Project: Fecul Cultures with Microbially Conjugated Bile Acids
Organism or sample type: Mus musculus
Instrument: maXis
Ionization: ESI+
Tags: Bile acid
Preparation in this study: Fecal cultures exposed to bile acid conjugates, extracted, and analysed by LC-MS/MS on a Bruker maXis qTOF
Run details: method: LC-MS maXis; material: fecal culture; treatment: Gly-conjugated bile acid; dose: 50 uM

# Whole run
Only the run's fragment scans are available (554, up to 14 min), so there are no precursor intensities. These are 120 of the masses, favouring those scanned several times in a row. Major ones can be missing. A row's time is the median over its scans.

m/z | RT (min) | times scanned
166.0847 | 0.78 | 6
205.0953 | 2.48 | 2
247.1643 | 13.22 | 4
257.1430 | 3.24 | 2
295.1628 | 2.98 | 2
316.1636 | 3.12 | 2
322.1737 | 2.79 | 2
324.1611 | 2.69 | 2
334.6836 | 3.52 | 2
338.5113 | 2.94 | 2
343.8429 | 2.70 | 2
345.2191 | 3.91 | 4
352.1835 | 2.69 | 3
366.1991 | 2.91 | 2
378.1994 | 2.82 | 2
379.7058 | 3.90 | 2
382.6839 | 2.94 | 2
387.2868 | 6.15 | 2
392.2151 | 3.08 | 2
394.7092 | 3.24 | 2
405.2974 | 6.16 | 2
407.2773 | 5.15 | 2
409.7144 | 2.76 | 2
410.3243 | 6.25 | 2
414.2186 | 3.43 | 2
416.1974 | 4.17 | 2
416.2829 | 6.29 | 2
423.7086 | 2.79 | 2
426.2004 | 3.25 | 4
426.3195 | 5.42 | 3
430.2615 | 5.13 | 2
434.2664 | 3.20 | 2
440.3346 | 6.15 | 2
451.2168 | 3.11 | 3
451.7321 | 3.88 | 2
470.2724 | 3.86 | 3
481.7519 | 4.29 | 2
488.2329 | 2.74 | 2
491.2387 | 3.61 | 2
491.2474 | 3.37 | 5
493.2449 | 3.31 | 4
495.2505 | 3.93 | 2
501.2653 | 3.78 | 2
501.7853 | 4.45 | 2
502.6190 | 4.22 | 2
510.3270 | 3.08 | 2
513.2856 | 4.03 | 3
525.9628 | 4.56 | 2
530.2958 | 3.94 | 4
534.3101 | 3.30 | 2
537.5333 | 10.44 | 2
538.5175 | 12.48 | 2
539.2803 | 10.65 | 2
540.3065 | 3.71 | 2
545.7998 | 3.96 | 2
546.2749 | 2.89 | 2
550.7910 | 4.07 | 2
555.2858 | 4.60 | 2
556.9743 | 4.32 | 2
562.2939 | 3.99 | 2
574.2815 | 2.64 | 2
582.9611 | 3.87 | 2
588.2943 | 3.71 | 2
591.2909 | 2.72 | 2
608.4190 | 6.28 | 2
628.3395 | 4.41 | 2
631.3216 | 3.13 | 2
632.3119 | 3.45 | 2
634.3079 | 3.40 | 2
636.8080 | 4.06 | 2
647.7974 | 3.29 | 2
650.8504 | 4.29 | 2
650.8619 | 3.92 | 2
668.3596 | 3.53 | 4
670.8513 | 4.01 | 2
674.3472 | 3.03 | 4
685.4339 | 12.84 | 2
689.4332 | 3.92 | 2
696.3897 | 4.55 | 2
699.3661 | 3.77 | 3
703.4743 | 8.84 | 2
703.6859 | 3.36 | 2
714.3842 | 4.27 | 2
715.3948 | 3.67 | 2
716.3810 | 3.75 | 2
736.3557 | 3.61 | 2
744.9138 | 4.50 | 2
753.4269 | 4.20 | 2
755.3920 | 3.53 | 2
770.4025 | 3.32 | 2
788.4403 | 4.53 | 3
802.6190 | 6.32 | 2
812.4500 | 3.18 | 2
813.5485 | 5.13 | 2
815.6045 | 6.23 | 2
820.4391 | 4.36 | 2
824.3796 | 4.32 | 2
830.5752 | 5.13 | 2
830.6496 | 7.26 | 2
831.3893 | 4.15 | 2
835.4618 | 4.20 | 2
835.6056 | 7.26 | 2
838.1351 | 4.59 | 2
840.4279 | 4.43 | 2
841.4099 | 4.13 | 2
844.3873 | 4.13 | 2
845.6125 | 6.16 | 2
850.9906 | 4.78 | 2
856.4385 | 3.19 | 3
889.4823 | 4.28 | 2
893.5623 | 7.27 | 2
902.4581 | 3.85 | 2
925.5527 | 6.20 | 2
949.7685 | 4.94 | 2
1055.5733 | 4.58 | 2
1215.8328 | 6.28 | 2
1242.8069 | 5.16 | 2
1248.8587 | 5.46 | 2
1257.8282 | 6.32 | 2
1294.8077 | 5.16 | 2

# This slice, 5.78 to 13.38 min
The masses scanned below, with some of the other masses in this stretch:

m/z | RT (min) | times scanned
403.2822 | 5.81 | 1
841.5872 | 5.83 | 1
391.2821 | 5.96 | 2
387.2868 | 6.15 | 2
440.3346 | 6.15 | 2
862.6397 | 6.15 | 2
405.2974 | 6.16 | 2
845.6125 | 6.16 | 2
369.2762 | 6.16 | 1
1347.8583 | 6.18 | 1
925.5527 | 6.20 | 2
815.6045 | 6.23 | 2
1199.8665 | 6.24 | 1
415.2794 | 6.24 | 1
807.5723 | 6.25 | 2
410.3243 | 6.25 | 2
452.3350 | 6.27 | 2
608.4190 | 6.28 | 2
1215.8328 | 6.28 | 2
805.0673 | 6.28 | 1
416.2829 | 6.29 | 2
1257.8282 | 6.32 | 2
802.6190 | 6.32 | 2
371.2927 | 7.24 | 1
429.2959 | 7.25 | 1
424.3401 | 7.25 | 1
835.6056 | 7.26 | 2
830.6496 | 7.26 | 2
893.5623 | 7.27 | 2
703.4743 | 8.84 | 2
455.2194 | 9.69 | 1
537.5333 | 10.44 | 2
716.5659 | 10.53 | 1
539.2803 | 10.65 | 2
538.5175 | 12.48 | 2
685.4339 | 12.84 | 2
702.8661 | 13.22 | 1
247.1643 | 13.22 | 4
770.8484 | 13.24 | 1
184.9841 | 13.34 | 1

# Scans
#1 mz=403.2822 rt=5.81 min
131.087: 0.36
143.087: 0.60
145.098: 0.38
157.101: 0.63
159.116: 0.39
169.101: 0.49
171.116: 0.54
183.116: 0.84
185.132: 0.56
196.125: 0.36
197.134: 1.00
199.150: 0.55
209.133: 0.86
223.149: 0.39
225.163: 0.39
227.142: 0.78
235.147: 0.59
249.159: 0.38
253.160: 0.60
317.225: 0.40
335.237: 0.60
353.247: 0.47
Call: Ion formula probably C25H39O4+. Another ion of the same compound would help confirm this.

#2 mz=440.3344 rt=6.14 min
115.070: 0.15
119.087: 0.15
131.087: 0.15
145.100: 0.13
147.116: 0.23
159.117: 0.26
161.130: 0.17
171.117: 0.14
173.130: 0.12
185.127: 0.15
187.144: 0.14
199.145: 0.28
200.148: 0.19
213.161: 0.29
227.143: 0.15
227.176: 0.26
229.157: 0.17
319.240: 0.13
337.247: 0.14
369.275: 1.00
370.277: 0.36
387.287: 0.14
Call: [M+NH4]+ of C25H42O5; probably Cholic Acid, Methyl Ester, COC(=O)CCC(C)C1CCC2C3C(O)CC4CC(O)CCC4(C)C3CC(O)C12C or a near isomer. (p = 0.84). Class: Steroids and steroid derivatives.
Possible structures for C25H42O5 [M+NH4]+ (probability): 9% Cholic Acid, Methyl Ester, COC(=O)CCC(C)C1CCC2C3C(O)CC4CC(O)CCC4(C)C3CC(O)C12C | 6% COC(=O)CCC(C)C1CC(O)C2C3C(O)CC4CC(O)CCC4(C)C3CCC12C | 85% something else
Peaks: 145.100 C11H13+ | 147.116 C11H15+ | 159.117 C12H15+ | 161.130 C12H17+ | 173.130 C13H17+ | 199.145 C15H19+ | 213.161 C16H21+ | 227.176 C17H23+ | 229.157 C16H21O+ | 337.247 C24H33O+ | 369.275 C25H37O2+ | 387.287 C25H39O3+

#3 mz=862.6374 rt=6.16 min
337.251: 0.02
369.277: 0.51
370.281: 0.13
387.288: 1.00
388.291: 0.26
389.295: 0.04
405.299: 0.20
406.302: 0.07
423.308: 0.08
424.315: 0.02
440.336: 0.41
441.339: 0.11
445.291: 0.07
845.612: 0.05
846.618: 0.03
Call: Appears at about the same time as scan 2, and together they fit one molecule, C25H42O5, as [M+NH4]+ there and [2M+NH4]+ here. The ion is then C50H88NO10+.
Peaks: 369.277 C25H37O2+ | 387.288 C25H39O3+ | 423.308 C25H43O5+ | 440.336 C25H46NO5+ | 445.291 C27H41O5+ | 845.612 C50H85O10+

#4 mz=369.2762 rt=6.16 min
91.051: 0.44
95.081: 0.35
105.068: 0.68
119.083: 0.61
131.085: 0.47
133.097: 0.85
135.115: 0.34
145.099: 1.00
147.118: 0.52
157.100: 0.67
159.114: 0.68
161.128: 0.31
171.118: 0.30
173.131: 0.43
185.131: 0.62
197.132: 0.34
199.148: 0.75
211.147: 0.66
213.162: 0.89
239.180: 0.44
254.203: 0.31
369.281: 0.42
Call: The ion is C25H37O2+. This scan alone may not settle the call.

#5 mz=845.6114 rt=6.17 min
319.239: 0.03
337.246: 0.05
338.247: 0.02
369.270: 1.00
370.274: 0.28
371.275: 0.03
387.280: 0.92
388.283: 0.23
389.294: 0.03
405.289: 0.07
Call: Elutes with scan 2, and the two masses fit one molecule, C25H42O5, as [M+NH4]+ there and [2M+H]+ here. The ion is then C50H85O10+.

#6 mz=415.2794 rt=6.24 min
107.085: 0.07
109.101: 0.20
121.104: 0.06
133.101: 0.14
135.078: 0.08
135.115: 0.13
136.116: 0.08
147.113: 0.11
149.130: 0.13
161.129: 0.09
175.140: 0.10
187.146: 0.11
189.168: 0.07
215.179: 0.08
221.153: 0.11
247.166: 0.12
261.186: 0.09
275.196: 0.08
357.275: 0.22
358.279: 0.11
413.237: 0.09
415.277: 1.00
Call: Tentative: Deoxycholic acid (C24H40O4, [M+Na]+), CC(CCC(=O)O)C1CCC2C3CCC4CC(O)CCC4(C)C3CC(O)C12C, or a close isomer. The spectrum does not separate it from CC(CCC(=O)O)C1CCC2C3CCC4C(O)C(O)CCC4(C)C3CCC12C. Belongs to Steroids and steroid derivatives.
Peaks: 107.085 C8H11+ | 109.101 C8H13+ | 133.101 C10H13+ | 135.115 C10H15+ | 187.146 C14H19+ | 215.179 C16H23+ | 221.153 C14H21O2+ | 415.277 C24H40NaO4+ (precursor)

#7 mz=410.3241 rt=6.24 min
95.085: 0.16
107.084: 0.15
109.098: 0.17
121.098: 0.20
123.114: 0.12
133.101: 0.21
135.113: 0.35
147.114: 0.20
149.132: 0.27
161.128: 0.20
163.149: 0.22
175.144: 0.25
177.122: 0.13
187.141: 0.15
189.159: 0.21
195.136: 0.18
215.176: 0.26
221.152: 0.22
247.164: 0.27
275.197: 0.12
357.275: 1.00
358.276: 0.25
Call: Comes out with scan 6, and together they fit one molecule, C24H40O4, as [M+Na]+ there and [M+NH4]+ here. That would make the ion C24H44NO4+.

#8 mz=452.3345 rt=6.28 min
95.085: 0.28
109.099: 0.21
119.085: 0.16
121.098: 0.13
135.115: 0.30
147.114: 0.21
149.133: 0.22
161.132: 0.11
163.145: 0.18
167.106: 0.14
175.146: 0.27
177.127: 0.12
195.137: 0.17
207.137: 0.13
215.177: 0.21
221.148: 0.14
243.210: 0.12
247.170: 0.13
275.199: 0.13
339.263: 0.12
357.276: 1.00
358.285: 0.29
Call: C26H46NO5+; most likely C26H42O5 as [M+NH4]+. No structure assigned. (p = 0.80). Class: Steroids and steroid derivatives.
Possible structures for C26H42O5 [M+NH4]+ (probability): 20% CC(=O)OC1CC2CC(O)CCC2(C)C2CCC3(C)C(C(C)CCC(=O)O)CCC3C12 | 18% CC(=O)OC1CCC2(C)C(CCC3C2CC(O)C2(C)C(C(C)CCC(=O)O)CCC32)C1 | 13% CC(=O)OC1CCC2(C)C(C1)CC(O)C1C2CCC2(C)C(C(C)CCC(=O)O)CCC12 | 7% CC(=O)OC1CCC2(C)C3CCC4(C)C(C(C)CCC(=O)O)CCC4C3CCC2(O)C1 | 6% CC(=O)OC1CC2C(CCC3CC(O)CCC32C)C2CCC(C(C)CCC(=O)O)C12C | 36% something else
Peaks: 95.085 C7H11+ | 109.099 C8H13+ | 119.085 C9H11+ | 135.115 C10H15+ | 147.114 C11H15+ | 161.132 C12H17+ | 167.106 C10H15O2+ | 175.146 C13H19+ | 177.127 C12H17O+ | 195.137 C12H19O2+ | 207.137 C13H19O2+ | 215.177 C16H23+ | 243.210 C18H27+ | 275.199 C18H27O2+ | 339.263 C24H35O+ | 357.276 C24H37O2+

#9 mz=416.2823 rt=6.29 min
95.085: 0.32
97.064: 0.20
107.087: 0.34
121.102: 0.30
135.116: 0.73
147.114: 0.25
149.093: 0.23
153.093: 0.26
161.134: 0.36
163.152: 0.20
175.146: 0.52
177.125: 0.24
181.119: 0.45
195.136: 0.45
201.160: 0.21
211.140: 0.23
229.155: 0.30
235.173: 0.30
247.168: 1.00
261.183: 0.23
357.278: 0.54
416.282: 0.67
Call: [M+Na]+ of C24H40O4; probably Deoxycholic acid, CC(CCC(=O)O)C1CCC2C3CCC4CC(O)CCC4(C)C3CC(O)C12C or a near isomer. (p = 0.80) Class: Steroids and steroid derivatives. The selected precursor is its M+1 isotope peak.

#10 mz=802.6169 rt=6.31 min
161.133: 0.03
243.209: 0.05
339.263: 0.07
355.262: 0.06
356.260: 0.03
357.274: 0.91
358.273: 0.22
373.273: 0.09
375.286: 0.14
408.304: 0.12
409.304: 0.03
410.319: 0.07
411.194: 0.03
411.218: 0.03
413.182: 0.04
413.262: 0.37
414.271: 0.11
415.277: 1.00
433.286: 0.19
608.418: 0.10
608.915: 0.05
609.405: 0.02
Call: Comes out with scan 6, and the two masses fit one molecule, C24H40O4, as [M+Na]+ there and [2M+NH4]+ here. That would make the ion C48H84NO8+.
Peaks: 243.209 C18H27+ | 339.263 C24H35O+ | 355.262 C24H35O2+ | 357.274 C24H37O2+ | 358.273 C23H36NO2+ | 375.286 C24H39O3+ | 413.262 C26H37O4+ | 415.277 C26H39O4+ | 433.286 C33H37+

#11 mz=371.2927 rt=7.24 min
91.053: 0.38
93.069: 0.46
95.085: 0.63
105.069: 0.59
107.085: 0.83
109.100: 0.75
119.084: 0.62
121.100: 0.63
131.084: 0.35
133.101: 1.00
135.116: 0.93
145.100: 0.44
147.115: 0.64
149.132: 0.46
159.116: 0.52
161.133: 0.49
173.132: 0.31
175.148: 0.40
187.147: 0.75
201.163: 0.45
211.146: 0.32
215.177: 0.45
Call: The ion is C25H39O2+. This scan alone may not settle the call. (p = 0.93).
Peaks: 91.053 C7H7+ | 93.069 C7H9+ | 95.085 C7H11+ | 105.069 C8H9+ | 107.085 C8H11+ | 109.100 C8H13+ | 119.084 C9H11+ | 121.100 C9H13+ | 131.084 C10H11+ | 133.101 C10H13+ | 135.116 C10H15+ | 145.100 C11H13+ | 147.115 C11H15+ | 149.132 C11H17+ | 159.116 C12H15+ | 173.132 C13H17+ | 175.148 C13H19+ | 187.147 C14H19+ | 201.163 C15H21+ | 211.146 C16H19+ | 215.177 C16H23+

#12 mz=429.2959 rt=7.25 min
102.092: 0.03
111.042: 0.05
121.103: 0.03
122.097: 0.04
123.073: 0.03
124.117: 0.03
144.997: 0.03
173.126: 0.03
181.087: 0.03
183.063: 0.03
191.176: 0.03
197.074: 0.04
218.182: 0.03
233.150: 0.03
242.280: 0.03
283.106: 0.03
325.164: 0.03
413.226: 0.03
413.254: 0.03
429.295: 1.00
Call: Ion formula probably C25H42NaO4+. Another ion of the same compound would help confirm this.

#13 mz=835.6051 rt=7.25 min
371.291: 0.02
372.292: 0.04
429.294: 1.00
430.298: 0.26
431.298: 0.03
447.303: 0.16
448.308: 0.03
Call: Ion formula probably C50H84NaO8+. (p = 0.69) Class: Steroids and steroid derivatives.

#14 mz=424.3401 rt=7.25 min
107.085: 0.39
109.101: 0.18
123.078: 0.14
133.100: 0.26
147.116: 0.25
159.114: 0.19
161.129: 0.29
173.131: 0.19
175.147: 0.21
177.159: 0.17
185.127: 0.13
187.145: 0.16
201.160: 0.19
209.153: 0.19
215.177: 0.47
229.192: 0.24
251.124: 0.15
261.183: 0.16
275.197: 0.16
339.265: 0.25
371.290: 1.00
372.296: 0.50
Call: C25H46NO4+; most likely C25H42O4 as [M+NH4]+. No structure assigned. (p = 0.72). Class: Steroids and steroid derivatives.
Possible structures for C25H42O4 [M+NH4]+ (probability): 16% COC(=O)CCC(C)C1CCC2C3C(O)CC4CC(O)CCC4(C)C3CCC12C | 13% Methyl Deoxycholate, COC(=O)CCC(C)C1CCC2C3CCC4CC(O)CCC4(C)C3CC(O)C12C | 8% CC(CCC(=O)O)C1CCC2C3(C)CCC4CC(O)CCC4(C)C3CC(O)C12C | 4% COC1CCC2(C)C(C1)CC(O)C1C2CCC2(C)C(C(C)CCC(=O)O)CCC12 | 59% something else
Peaks: 107.085 C8H11+ | 109.101 C8H13+ | 123.078 C8H11O+ | 133.100 C10H13+ | 147.116 C11H15+ | 159.114 C12H15+ | 173.131 C13H17+ | 175.147 C13H19+ | 201.160 C15H21+ | 209.153 C13H21O2+ | 215.177 C16H23+ | 229.192 C17H25+ | 339.265 C24H35O+ | 371.290 C25H39O2+

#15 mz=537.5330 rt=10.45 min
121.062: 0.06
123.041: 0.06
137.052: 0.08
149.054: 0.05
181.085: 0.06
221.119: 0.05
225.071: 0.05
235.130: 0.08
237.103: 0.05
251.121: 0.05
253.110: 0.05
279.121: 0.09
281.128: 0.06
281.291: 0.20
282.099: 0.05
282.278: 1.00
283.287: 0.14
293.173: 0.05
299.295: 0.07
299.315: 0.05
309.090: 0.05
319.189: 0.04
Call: C34H69N2O2+; most likely C34H68N2O2 as [M+H]+. No structure assigned. This scan alone may not settle the call. (p = 0.71).
Possible structures for C34H68N2O2 [M+H]+ (probability): 25% N-[2-(hexadecanoylamino)ethyl]hexadecanamide, CCCCCCCCCCCCCCCC(=O)NCCNC(=O)CCCCCCCCCCCCCCC | 3% 2-hexyl-N-[2-(2-hexyldecanoylamino)ethyl]decanamide, CCCCCCCCC(CCCCCC)C(=O)NCCNC(=O)C(CCCCCC)CCCCCCCC | 72% something else
Peaks: 281.291 C18H37N2+ | 282.278 C18H36NO+

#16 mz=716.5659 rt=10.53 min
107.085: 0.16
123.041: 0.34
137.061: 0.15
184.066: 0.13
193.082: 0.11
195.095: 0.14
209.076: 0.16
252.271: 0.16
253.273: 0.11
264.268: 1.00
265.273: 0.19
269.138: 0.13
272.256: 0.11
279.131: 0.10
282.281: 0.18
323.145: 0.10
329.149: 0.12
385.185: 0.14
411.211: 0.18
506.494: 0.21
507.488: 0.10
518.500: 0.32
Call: A weak lead: HexCer 34:0;O4, C40H79NO10, [M+H-H2O]+.

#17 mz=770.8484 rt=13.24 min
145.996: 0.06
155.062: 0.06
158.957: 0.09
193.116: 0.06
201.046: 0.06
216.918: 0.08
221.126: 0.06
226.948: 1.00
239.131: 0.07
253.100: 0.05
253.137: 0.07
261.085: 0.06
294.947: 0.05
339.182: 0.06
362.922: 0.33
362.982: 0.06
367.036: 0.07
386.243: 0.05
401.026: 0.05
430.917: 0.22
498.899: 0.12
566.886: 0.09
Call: Likely salt cluster ion. This scan alone may not settle the call. (p = 0.88)

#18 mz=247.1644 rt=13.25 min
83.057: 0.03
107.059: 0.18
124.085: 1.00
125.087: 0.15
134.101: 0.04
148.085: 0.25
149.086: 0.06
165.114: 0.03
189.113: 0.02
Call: Ion formula probably C12H19N6+. This scan alone may not settle the call. (p = 0.89).
Peaks: 107.059 C6H7N2+ | 124.085 C6H10N3+ | 148.085 C8H10N3+

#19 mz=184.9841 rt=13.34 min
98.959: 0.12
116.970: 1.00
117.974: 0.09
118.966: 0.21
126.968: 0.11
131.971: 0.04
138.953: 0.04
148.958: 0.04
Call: Likely inorganic or metal-containing ion. (p = 0.80)

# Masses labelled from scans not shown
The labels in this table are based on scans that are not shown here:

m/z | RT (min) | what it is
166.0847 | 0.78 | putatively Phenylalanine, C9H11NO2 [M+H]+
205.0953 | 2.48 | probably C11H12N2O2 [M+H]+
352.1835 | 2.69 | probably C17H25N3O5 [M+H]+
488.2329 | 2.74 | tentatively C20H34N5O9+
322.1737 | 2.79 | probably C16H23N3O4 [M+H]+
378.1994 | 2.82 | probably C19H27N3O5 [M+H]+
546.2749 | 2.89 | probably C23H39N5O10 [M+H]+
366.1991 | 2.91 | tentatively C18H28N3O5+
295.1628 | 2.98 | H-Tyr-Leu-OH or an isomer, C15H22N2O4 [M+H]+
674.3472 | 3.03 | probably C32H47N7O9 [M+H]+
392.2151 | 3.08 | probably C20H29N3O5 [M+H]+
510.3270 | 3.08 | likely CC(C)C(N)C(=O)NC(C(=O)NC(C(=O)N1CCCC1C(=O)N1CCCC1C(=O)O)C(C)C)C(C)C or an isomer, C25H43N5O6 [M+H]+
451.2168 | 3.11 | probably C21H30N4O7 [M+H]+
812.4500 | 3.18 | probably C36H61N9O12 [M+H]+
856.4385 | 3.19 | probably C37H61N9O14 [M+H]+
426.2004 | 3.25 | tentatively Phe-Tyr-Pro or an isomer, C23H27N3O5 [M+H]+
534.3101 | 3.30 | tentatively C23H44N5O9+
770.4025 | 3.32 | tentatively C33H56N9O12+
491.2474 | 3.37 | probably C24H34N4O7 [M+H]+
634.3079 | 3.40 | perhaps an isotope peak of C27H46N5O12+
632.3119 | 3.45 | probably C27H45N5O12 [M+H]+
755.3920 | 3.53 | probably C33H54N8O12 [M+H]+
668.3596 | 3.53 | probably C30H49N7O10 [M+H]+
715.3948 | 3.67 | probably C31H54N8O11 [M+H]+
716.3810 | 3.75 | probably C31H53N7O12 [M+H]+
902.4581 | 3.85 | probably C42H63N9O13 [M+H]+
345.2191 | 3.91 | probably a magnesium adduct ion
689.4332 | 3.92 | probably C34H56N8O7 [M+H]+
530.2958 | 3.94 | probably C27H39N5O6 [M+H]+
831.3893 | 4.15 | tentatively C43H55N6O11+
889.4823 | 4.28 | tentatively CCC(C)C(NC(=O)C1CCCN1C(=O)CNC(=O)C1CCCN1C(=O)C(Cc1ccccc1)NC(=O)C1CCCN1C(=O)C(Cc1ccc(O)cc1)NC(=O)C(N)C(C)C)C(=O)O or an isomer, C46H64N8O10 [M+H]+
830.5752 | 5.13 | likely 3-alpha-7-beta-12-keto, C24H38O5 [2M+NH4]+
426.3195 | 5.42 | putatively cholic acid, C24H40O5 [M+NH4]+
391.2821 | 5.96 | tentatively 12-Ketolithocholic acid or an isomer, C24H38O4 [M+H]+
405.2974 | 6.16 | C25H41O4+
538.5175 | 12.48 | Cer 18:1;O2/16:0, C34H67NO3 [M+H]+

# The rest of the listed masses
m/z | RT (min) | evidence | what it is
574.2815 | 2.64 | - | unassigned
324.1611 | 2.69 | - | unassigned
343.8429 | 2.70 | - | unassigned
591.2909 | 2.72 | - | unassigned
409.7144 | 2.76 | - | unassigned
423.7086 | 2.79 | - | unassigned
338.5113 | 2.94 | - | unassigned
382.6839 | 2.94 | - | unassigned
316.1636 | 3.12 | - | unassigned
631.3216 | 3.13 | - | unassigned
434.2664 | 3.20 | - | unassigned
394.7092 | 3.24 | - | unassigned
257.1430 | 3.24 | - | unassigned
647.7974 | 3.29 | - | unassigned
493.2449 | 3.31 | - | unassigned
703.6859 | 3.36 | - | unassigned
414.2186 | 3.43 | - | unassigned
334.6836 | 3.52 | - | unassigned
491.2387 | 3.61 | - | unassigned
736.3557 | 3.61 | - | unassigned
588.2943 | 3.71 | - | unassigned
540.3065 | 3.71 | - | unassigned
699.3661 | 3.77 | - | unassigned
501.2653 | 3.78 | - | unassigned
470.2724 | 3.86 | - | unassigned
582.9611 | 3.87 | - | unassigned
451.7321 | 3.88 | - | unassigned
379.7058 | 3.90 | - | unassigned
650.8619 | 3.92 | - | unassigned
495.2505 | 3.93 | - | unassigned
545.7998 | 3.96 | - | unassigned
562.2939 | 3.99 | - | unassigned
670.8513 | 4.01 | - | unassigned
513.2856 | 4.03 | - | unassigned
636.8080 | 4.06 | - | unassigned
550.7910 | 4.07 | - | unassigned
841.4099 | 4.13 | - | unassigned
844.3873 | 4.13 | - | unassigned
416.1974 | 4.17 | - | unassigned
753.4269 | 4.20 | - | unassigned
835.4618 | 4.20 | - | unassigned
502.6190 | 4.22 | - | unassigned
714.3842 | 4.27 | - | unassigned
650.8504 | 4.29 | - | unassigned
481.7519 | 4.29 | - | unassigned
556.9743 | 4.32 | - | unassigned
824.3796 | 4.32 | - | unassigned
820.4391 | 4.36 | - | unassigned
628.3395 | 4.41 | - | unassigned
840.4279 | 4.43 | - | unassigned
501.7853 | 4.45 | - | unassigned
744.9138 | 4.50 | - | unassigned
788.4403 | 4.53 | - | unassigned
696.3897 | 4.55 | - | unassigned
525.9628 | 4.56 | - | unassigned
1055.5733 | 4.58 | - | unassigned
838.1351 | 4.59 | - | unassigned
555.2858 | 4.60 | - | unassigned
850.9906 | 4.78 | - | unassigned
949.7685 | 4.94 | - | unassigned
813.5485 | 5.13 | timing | probably [2M+H]+ of the molecule that gives 830.5752 (likely 3-alpha-7-beta-12-keto)
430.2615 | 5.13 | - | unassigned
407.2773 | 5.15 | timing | probably [M+H]+ of the molecule that gives 830.5752 (likely 3-alpha-7-beta-12-keto)
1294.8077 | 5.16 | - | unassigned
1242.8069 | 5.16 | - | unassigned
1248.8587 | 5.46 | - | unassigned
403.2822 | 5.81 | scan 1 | tentatively C25H39O4+
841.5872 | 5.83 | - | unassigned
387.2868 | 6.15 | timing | probably [M+H-2H2O]+ of the molecule that gives 440.3346 (likely Cholic Acid, Methyl Ester or an isomer)
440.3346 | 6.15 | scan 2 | likely Cholic Acid, Methyl Ester or an isomer, C25H42O5 [M+NH4]+
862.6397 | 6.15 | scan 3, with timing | probably [2M+NH4]+ of the molecule that gives 440.3346 (likely Cholic Acid, Methyl Ester or an isomer)
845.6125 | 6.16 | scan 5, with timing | probably [2M+H]+ of the molecule that gives 440.3346 (likely Cholic Acid, Methyl Ester or an isomer)
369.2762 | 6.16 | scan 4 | probably C25H37O2+
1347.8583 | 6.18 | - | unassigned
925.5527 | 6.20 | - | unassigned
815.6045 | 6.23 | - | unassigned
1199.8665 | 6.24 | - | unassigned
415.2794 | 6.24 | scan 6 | tentatively Deoxycholic acid or an isomer, C24H40O4 [M+Na]+
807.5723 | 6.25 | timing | probably [2M+Na]+ of the molecule that gives 415.2794 (tentatively Deoxycholic acid or an isomer)
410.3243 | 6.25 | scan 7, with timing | probably [M+NH4]+ of the molecule that gives 415.2794 (tentatively Deoxycholic acid or an isomer)
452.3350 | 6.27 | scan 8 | probably C26H42O5 [M+NH4]+
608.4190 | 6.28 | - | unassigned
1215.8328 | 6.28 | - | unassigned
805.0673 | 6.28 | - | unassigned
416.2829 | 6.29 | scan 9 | perhaps an isotope peak of C24H40NaO4+
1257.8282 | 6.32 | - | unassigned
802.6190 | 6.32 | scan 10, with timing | probably [2M+NH4]+ of the molecule that gives 415.2794 (tentatively Deoxycholic acid or an isomer)
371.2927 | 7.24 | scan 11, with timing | probably [M+H-2H2O]+ of the molecule that gives 424.3401 (C25H42O4)
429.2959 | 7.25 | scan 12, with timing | probably [M+Na]+ of the molecule that gives 424.3401 (C25H42O4)
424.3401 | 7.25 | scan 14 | probably C25H42O4 [M+NH4]+
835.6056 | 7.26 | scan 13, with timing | probably [2M+Na]+ of the molecule that gives 424.3401 (C25H42O4)
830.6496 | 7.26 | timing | probably [2M+NH4]+ of the molecule that gives 424.3401 (C25H42O4)
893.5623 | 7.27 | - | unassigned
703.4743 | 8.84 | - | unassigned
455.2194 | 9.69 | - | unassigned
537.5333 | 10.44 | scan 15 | probably C34H68N2O2 [M+H]+
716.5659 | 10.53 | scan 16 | tentatively HexCer 34:0;O4, C40H79NO10 [M+H-H2O]+
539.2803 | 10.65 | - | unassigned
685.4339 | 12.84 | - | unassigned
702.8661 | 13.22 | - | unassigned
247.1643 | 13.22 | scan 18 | tentatively C12H19N6+
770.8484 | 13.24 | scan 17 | probably a salt cluster ion
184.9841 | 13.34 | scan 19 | probably an inorganic or metal-containing ion

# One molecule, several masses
- At 5.13 min, 3 masses probably come from one molecule, likely 3-alpha-7-beta-12-keto (C24H38O5): 830.5752 [2M+NH4]+, 407.2773 [M+H]+ and 813.5485 [2M+H]+.
- At 6.15 min, 4 masses probably come from one molecule, likely Cholic Acid, Methyl Ester or an isomer (C25H42O5): 440.3346 [M+NH4]+, 387.2868 [M+H-2H2O]+, 845.6125 [2M+H]+ and 862.6397 [2M+NH4]+.
- At 6.24 min, 4 masses probably come from one molecule, tentatively Deoxycholic acid or an isomer (C24H40O4): 415.2794 [M+Na]+, 410.3243 [M+NH4]+, 807.5723 [2M+Na]+ and 802.6190 [2M+NH4]+.
- At 7.25 min, 5 masses probably come from one molecule, C25H42O4: 424.3401 [M+NH4]+, 429.2959 [M+Na]+, 371.2927 [M+H-2H2O]+, 835.6056 [2M+Na]+ and 830.6496 [2M+NH4]+.